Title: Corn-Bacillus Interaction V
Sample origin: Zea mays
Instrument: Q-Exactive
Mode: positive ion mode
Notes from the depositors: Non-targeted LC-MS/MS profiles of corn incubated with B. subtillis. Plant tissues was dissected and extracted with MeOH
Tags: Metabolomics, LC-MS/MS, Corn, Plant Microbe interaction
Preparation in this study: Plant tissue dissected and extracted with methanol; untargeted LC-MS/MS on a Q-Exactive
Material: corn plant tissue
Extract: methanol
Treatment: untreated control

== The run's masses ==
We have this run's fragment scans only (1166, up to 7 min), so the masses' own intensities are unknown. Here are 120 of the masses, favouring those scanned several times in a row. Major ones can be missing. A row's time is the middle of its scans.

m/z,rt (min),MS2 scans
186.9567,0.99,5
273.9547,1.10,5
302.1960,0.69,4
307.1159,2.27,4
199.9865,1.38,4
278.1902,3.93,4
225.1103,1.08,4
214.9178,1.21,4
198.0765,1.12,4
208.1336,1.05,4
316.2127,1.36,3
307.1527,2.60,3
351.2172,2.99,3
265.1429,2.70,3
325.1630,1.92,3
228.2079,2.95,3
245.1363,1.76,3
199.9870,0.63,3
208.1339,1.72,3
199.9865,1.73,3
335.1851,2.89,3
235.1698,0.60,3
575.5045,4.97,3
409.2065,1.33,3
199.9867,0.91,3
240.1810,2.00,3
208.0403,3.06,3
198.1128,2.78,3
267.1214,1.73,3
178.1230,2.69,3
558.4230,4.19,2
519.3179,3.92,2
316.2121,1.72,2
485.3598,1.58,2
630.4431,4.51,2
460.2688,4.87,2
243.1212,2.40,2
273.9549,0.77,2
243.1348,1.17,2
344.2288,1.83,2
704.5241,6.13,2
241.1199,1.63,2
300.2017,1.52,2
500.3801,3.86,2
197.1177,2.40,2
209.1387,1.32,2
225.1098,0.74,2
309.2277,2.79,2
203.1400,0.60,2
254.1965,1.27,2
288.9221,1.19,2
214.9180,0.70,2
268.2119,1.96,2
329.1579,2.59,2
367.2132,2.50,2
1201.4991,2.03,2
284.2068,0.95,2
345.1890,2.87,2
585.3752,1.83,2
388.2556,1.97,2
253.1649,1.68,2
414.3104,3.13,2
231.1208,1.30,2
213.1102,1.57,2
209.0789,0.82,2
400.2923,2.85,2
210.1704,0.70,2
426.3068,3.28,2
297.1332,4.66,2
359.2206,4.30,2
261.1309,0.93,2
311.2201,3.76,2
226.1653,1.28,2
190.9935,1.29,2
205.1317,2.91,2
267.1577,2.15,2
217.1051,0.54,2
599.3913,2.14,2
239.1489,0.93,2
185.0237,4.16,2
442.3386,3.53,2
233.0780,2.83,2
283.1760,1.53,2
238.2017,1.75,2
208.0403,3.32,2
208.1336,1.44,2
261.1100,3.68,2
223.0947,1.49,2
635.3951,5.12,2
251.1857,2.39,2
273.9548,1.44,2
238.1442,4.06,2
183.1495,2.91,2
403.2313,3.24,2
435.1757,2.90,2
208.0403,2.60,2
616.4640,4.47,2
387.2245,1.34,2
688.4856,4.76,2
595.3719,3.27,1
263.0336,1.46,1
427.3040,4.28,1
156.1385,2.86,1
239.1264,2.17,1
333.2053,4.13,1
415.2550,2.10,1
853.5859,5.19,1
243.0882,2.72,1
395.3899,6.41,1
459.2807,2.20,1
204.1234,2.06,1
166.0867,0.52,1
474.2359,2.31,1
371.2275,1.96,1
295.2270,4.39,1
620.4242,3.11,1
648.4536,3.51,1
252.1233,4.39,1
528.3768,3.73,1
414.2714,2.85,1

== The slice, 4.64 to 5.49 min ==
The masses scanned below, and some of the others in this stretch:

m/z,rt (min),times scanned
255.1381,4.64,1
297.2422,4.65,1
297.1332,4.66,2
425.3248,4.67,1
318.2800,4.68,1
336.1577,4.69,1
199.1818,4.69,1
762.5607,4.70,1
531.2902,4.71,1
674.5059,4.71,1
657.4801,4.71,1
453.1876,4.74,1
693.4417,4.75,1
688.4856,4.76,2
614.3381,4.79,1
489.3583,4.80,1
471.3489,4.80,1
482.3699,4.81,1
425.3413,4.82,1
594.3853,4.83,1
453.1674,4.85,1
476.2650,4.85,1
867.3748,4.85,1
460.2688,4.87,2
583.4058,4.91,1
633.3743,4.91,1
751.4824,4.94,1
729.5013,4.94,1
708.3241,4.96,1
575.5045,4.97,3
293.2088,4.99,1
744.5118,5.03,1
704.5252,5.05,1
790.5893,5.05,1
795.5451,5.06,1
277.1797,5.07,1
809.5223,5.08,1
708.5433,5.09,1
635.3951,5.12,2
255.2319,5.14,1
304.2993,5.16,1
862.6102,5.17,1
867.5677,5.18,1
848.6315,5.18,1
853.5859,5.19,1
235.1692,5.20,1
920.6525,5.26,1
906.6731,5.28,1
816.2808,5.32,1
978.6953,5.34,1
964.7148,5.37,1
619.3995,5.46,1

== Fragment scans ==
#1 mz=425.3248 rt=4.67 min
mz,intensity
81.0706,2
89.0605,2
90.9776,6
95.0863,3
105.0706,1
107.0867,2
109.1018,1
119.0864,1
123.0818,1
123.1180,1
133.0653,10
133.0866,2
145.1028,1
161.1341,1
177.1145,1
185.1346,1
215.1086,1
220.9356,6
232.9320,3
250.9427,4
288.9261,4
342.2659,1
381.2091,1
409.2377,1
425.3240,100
Ion formula probably C23H46NaO5+. This scan alone may not settle the call.

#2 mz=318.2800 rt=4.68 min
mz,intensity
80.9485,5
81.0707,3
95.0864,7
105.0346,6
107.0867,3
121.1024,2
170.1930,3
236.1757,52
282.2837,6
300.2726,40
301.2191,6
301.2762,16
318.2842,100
By mass alone: 107.0867 C8H11+, 95.0864 C7H11+, 81.0707 C6H9+.

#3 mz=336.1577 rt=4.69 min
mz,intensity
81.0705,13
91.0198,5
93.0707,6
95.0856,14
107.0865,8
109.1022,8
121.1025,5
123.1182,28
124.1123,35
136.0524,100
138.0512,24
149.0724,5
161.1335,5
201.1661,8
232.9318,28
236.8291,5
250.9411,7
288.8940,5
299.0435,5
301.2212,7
Formula candidates: C14H27NO6P+, score 0.29. By mass alone: 161.1335 C12H17+, 124.1123 C8H14N+, 109.1022 C8H13+, 107.0865 C8H11+, 95.0856 C7H11+, 93.0707 C7H9+, 81.0705 C6H9+.

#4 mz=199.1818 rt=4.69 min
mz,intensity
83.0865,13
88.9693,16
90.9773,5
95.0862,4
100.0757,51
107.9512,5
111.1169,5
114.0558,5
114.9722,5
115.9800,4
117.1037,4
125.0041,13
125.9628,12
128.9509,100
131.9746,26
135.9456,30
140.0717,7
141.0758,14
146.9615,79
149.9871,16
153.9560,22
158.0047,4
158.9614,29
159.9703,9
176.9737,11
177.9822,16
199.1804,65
Ion formula probably C11H23N2O+. This spectrum alone may not be enough to confirm it. Much of the strong signal is not assigned to this ion.

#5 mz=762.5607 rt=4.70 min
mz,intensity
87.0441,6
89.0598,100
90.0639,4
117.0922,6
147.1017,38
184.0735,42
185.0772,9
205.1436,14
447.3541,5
By mass alone: 117.0922 C6H13O2+, 89.0598 C4H9O2+, 87.0441 C4H7O2+. Often a marker: 89.0598 (polyethylene glycol unit); isomers are possible.

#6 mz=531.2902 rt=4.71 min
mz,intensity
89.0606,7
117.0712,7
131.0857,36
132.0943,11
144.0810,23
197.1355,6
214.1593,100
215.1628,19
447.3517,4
Formula candidates: C29H43N2O5S+, score 0.09. By mass alone: 144.0810 C10H10N+, 131.0857 C10H11+, 117.0712 C9H9+, 89.0606 C4H9O2+.

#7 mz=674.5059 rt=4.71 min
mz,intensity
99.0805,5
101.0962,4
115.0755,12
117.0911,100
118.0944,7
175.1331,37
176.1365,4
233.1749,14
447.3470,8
Likely PPG (11), CC(O)COC(C)COC(C)COC(C)COC(C)COC(C)COC(C)COC(C)COC(C)COC(C)COC(C)CO (C33H68O12, [M+NH4]+). Estimated probability 0.71. Class: Organooxygen compounds.
Possible structures for C33H68O12 [M+NH4]+ (probability): PPG (11), CC(O)COC(C)COC(C)COC(C)COC(C)COC(C)COC(C)COC(C)COC(C)COC(C)COC(C)CO, p=71%; something else, p=29%
Fragment ions: 99.0805 C6H11O+; 101.0962 C6H13O+; 115.0755 C6H11O2+; 117.0911 C6H13O2+; 175.1331 C9H19O3+; 233.1749 C12H25O4+

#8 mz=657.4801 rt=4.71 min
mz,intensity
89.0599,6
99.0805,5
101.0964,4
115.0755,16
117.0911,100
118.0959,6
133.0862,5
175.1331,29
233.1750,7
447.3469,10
Elutes with scan 7, and together they fit one molecule, C33H68O12, as [M+NH4]+ there and [M+H]+ here. Likely PPG (11), CC(O)COC(C)COC(C)COC(C)COC(C)COC(C)COC(C)COC(C)COC(C)COC(C)COC(C)CO (C33H68O12, [M+H]+). Estimated probability 0.88. Class: Organooxygen compounds.
Possible structures for C33H68O12 [M+H]+ (probability): PPG (11), CC(O)COC(C)COC(C)COC(C)COC(C)COC(C)COC(C)COC(C)COC(C)COC(C)COC(C)CO, p=88%; something else, p=12%
Fragment ions: 89.0599 C4H9O2+ from *COC(C)CO; 99.0805 C6H11O+; 101.0964 C6H13O+; 115.0755 C6H11O2+; 117.0911 C6H13O2+; 133.0862 C6H13O3+; 175.1331 C9H19O3+; 233.1750 C12H25O4+

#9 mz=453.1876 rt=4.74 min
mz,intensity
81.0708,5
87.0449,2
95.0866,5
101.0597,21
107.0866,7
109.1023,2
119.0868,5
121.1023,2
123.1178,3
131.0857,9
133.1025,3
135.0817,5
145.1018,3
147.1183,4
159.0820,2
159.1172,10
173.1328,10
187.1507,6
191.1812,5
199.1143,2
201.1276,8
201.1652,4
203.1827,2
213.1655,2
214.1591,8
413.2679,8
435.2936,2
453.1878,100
C24H30NaO7+; most likely C24H30O7 as [M+Na]+. No structure assigned. Another ion of the same compound would help confirm this. Estimated probability 0.74.
Fragment ions: 81.0708 C6H9+; 87.0449 C4H7O2+; 95.0866 C7H11+; 101.0597 C5H9O2+; 107.0866 C8H11+; 109.1023 C8H13+; 119.0868 C9H11+; 121.1023 C9H13+; 123.1178 C9H15+; 131.0857 C10H11+; 133.1025 C10H13+; 135.0817 C9H11O+; 145.1018 C11H13+; 159.1172 C12H15+; 173.1328 C13H17+; 201.1276 C14H17O+; 201.1652 C15H21+; 213.1655 C16H21+; 453.1878 C24H30NaO7+ (precursor)

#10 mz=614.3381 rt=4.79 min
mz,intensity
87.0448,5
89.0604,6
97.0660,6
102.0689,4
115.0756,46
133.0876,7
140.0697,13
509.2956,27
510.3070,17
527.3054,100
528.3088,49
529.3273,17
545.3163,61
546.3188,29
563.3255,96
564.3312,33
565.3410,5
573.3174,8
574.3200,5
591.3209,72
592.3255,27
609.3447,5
By mass alone: 97.0660 C6H9O+, 89.0604 C4H9O2+.

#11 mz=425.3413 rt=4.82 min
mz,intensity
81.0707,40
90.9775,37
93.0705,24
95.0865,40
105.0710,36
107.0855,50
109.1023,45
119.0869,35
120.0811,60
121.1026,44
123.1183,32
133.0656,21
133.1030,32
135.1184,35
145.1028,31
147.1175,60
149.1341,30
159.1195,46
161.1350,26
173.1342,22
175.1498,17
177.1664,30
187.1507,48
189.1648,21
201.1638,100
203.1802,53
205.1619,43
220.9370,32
By mass alone: 147.1175 C11H15+, 120.0811 C8H10N+, 109.1023 C8H13+, 107.0855 C8H11+, 105.0710 C8H9+, 95.0865 C7H11+, 93.0705 C7H9+, 81.0707 C6H9+. Often a marker: 120.0811 (phenylalanine immonium); isomers are possible.

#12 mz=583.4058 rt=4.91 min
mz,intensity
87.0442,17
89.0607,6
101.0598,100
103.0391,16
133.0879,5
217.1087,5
By mass alone: 103.0391 C4H7O3+, 89.0607 C4H9O2+, 87.0442 C4H7O2+.

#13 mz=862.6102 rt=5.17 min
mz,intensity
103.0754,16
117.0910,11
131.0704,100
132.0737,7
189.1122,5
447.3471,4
Ion formula probably C42H88NO16+. Estimated probability 0.57.
Possible structures for C42H84O16 [M+NH4]+ (probability): CC(O)COC(C)COC(C)COC(C)COC(C)COC(C)COC(C)COC(C)COC(C)COC(C)COC(C)COC(C)COC(C)COC(C)C(=O)O (in silico), p=8%; CC(O)COC(C)COC(C)COC(C)COC(C)COC(C)COC(C)COC(C)COC(C)COC(C)COC(C)COC(C)COC(C)COCCC(=O)O, p=5%; something else, p=87%
Fragment ions: 103.0754 C5H11O2+; 117.0910 C6H13O2+; 131.0704 C6H11O3+; 189.1122 C9H17O4+; 447.3471 C28H47O4+

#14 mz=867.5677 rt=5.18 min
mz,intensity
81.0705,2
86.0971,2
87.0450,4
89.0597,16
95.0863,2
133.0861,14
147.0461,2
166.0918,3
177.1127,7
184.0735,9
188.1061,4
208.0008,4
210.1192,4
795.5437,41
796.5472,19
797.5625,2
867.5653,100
By mass alone: 95.0863 C7H11+, 89.0597 C4H9O2+, 87.0450 C4H7O2+. Often a marker: 89.0597 (polyethylene glycol unit); isomers are possible.

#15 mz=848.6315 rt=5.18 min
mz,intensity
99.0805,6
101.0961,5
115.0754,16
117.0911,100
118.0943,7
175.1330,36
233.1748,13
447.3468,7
Likely CC(O)COC(C)COC(C)COC(C)COC(C)COC(C)COC(C)COC(C)COC(C)COC(C)COC(C)COC(C)COC(C)COC(C)CO (C42H86O15, [M+NH4]+). Estimated probability 0.78. Class: Organooxygen compounds.
Possible structures for C42H86O15 [M+NH4]+ (probability): CC(O)COC(C)COC(C)COC(C)COC(C)COC(C)COC(C)COC(C)COC(C)COC(C)COC(C)COC(C)COC(C)COC(C)CO, p=78%; something else, p=22%
Fragment ions: 99.0805 C6H11O+; 101.0961 C6H13O+; 115.0754 C6H11O2+; 117.0911 C6H13O2+; 175.1330 C9H19O3+; 233.1748 C12H25O4+; 447.3468 C28H47O4+

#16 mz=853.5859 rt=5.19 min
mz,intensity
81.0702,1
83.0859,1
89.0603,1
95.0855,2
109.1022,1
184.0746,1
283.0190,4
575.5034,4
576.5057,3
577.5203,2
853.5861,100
Appears at about the same time as scan 15, and together they fit one molecule, C42H86O15, as [M+NH4]+ there and [M+Na]+ here. That would make the ion C42H86NaO15+.
Fragment ions: 81.0702 C6H9+; 83.0859 C6H11+; 89.0603 C4H9O2+; 95.0855 C7H11+; 109.1022 C8H13+; 577.5203 C35H70NaO4+; 853.5861 C42H86NaO15+ (precursor)

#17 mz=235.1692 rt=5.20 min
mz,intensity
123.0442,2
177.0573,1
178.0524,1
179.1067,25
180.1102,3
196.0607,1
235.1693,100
C15H23O2+; most likely C15H22O2 as [M+H]+. No structure assigned. This scan alone may not settle the call. Estimated probability 0.83.
Fragment ions: 123.0442 C7H7O2+; 179.1067 C11H15O2+ (loss of C4H8); 235.1693 C15H23O2+ (precursor)

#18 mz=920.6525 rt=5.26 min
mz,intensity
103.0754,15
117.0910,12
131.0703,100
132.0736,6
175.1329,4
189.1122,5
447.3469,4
Ion formula probably C45H94NO17+. Estimated probability 0.66.
Possible structures for C45H90O17 [M+NH4]+ (probability): CC(O)COC(C)COC(C)COC(C)COC(C)COC(C)COC(C)COC(C)COC(C)COC(C)COC(C)COC(C)COC(C)COC(C)COC(C)C(=O)O (in silico), p=12%; CC(O)COC(C)COC(C)COC(C)COC(C)COC(C)COC(C)COC(C)COC(C)COC(C)COC(C)COC(C)COC(C)COC(C)COCCC(=O)O, p=5%; something else, p=83%
Fragment ions: 103.0754 C5H11O2+; 117.0910 C6H13O2+; 131.0703 C6H11O3+; 175.1329 C9H19O3+; 189.1122 C9H17O4+; 447.3469 C28H47O4+

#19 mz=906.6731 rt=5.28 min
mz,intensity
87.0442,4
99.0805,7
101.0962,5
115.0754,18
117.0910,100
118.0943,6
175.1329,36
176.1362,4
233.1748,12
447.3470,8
Likely CC(O)COC(C)COC(C)COC(C)COC(C)COC(C)COC(C)COC(C)COC(C)COC(C)COC(C)COC(C)COC(C)COC(C)COC(C)CO (C45H92O16, [M+NH4]+). Estimated probability 0.77. Class: Organooxygen compounds.
Possible structures for C45H92O16 [M+NH4]+ (probability): CC(O)COC(C)COC(C)COC(C)COC(C)COC(C)COC(C)COC(C)COC(C)COC(C)COC(C)COC(C)COC(C)COC(C)COC(C)CO, p=77%; something else, p=23%
Fragment ions: 87.0442 C4H7O2+; 99.0805 C6H11O+; 101.0962 C6H13O+; 115.0754 C6H11O2+; 117.0910 C6H13O2+; 175.1329 C9H19O3+; 233.1748 C12H25O4+; 447.3470 C28H47O4+

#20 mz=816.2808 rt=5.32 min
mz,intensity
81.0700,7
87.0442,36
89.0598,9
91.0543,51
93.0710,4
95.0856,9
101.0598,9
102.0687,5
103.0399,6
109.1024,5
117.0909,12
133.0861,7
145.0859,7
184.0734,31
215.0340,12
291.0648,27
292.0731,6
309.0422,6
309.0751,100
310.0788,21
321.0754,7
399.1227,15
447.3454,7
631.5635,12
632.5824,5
By mass alone: 95.0856 C7H11+, 91.0543 C7H7+, 89.0598 C4H9O2+, 87.0442 C4H7O2+, 81.0700 C6H9+. Often a marker: 91.0543 (benzyl or tropylium); isomers are possible.

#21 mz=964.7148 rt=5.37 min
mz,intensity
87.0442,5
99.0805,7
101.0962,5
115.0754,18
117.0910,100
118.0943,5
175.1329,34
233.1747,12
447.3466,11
Likely CC(O)COC(C)COC(C)COC(C)COC(C)COC(C)COC(C)COC(C)COC(C)COC(C)COC(C)COC(C)COC(C)COC(C)COC(C)COC(C)CO (C48H98O17, [M+NH4]+). Estimated probability 0.75. Class: Organooxygen compounds.
Possible structures for C48H98O17 [M+NH4]+ (probability): CC(O)COC(C)COC(C)COC(C)COC(C)COC(C)COC(C)COC(C)COC(C)COC(C)COC(C)COC(C)COC(C)COC(C)COC(C)COC(C)CO, p=75%; something else, p=25%
Fragment ions: 87.0442 C4H7O2+; 99.0805 C6H11O+; 101.0962 C6H13O+; 115.0754 C6H11O2+; 117.0910 C6H13O2+; 175.1329 C9H19O3+; 233.1747 C12H25O4+; 447.3466 C28H47O4+

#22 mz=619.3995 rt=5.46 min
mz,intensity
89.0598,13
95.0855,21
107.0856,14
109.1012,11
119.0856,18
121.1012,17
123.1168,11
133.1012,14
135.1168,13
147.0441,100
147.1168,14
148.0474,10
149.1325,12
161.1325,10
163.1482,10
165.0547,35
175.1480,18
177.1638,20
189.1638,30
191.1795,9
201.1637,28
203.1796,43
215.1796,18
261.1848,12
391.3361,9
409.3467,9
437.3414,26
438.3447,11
[M+H]+ of C39H54O6; a weak lead is 3-O-cis-Coumaroylmaslinic acid, CC1(C)CCC2(C(=O)O)CCC3(C)C(=CCC4C5(C)CC(O)C(OC(=O)C=Cc6ccc(O)cc6)C(C)(C)C5CCC43C)C2C1 or something close to it. Estimated probability 0.52. Class: Prenol lipids.
Possible structures for C39H54O6 [M+H]+ (probability): 3-O-cis-Coumaroylmaslinic acid, CC1(C)CCC2(C(=O)O)CCC3(C)C(=CCC4C5(C)CC(O)C(OC(=O)C=Cc6ccc(O)cc6)C(C)(C)C5CCC43C)C2C1, p=17%; CC1CCC2(C(=O)O)CCC3(C)C(=CCC4C5(C)CC(O)C(OC(=O)C=Cc6ccc(O)cc6)C(C)(C)C5CCC43C)C2C1C, p=9%; something else, p=74%
Fragment ions: 95.0855 C7H11+; 107.0856 C8H11+; 109.1012 C8H13+; 119.0856 C9H11+; 121.1012 C9H13+; 123.1168 C9H15+; 133.1012 C10H13+; 135.1168 C10H15+; 147.0441 C9H7O2+; 147.1168 C11H15+; 149.1325 C11H17+; 161.1325 C12H17+; 163.1482 C12H19+; 165.0547 C9H9O3+; 175.1480 C13H19+; 177.1638 C13H21+; 189.1638 C14H21+; 191.1795 C14H23+; 201.1637 C15H21+; 203.1796 C15H23+; 215.1796 C16H23+; 261.1848 C17H25O2+; 391.3361 C29H43+; 409.3467 C29H45O+; 437.3414 C30H45O2+

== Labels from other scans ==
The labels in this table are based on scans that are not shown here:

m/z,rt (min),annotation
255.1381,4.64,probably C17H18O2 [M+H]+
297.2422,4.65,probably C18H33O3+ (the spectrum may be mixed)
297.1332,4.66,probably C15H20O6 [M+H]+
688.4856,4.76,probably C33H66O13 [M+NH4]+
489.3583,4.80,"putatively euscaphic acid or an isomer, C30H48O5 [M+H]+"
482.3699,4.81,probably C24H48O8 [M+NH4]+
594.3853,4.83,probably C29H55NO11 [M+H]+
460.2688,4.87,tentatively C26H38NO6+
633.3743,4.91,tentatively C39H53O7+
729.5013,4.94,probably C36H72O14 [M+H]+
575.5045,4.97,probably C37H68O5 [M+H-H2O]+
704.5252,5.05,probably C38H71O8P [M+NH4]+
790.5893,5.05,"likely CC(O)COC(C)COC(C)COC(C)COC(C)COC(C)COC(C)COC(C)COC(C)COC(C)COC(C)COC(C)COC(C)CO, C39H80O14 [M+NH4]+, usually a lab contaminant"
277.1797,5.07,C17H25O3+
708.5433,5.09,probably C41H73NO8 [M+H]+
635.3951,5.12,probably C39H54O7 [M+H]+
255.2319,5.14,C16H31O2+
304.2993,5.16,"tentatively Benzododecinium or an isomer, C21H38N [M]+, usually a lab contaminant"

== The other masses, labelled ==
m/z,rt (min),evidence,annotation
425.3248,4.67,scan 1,tentatively C23H46NaO5+
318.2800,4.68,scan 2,unlabelled
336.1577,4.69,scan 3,unlabelled
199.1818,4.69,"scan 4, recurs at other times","tentatively C11H23N2O+ (the spectrum may be mixed) (perhaps background, or a peak's tail)"
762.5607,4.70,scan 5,unlabelled
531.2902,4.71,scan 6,unlabelled
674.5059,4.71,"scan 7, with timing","probably [M+NH4]+ of the molecule that gives 657.4801 (likely PPG (11)), usually a lab contaminant"
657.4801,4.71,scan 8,"likely PPG (11), C33H68O12 [M+H]+, usually a lab contaminant"
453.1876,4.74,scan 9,probably C24H30O7 [M+Na]+
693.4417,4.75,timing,probably [M+Na]+ of the molecule that gives 688.4856 (C33H66O13)
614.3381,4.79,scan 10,unlabelled
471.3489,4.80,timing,probably [M+H-H2O]+ of the molecule that gives 489.3583 (putatively euscaphic acid or an isomer)
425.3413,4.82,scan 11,unlabelled
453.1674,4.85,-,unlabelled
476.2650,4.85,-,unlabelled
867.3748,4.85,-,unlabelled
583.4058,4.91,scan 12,unlabelled
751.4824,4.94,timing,probably [M+Na]+ of the molecule that gives 729.5013 (C36H72O14)
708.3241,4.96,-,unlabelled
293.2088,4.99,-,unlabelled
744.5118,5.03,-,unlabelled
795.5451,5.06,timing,"probably [M+Na]+ of the molecule that gives 790.5893 (C39H80O14), usually a lab contaminant"
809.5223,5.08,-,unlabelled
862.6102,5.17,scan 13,tentatively C42H88NO16+
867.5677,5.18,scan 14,unlabelled
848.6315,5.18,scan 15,"likely CC(O)COC(C)COC(C)COC(C)COC(C)COC(C)COC(C)COC(C)COC(C)COC(C)COC(C)COC(C)COC(C)COC(C)CO, C42H86O15 [M+NH4]+, usually a lab contaminant"
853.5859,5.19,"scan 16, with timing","probably [M+Na]+ of the molecule that gives 848.6315 (C42H86O15), usually a lab contaminant"
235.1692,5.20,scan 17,probably C15H22O2 [M+H]+
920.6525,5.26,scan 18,tentatively C45H94NO17+
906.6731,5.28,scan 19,"likely CC(O)COC(C)COC(C)COC(C)COC(C)COC(C)COC(C)COC(C)COC(C)COC(C)COC(C)COC(C)COC(C)COC(C)COC(C)CO, C45H92O16 [M+NH4]+, usually a lab contaminant"
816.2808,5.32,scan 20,unlabelled
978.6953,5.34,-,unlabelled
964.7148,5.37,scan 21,"likely CC(O)COC(C)COC(C)COC(C)COC(C)COC(C)COC(C)COC(C)COC(C)COC(C)COC(C)COC(C)COC(C)COC(C)COC(C)COC(C)CO, C48H98O17 [M+NH4]+, usually a lab contaminant"
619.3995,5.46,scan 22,"tentatively 3-O-cis-Coumaroylmaslinic acid or an isomer, C39H54O6 [M+H]+"

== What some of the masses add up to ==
- At 4.71 min, 2 masses probably come from one molecule, likely PPG (11) (C33H68O12), usually a lab contaminant: 657.4801 [M+H]+ and 674.5059 [M+NH4]+.
- At 4.76 min, 2 masses probably come from one molecule, C33H66O13: 688.4856 [M+NH4]+ and 693.4417 [M+Na]+.
- At 4.80 min, 2 masses probably come from one molecule, putatively euscaphic acid or an isomer (C30H48O5): 489.3583 [M+H]+ and 471.3489 [M+H-H2O]+.
- At 4.94 min, 2 masses probably come from one molecule, C36H72O14: 729.5013 [M+H]+ and 751.4824 [M+Na]+.
- At 5.05 min, 2 masses probably come from one molecule, likely CC(O)COC(C)COC(C)COC(C)COC(C)COC(C)COC(C)COC(C)COC(C)COC(C)COC(C)COC(C)COC(C)CO (C39H80O14), usually a lab contaminant: 790.5893 [M+NH4]+ and 795.5451 [M+Na]+.
- At 5.18 min, 2 masses probably come from one molecule, likely CC(O)COC(C)COC(C)COC(C)COC(C)COC(C)COC(C)COC(C)COC(C)COC(C)COC(C)COC(C)COC(C)COC(C)CO (C42H86O15), usually a lab contaminant: 848.6315 [M+NH4]+ and 853.5859 [M+Na]+.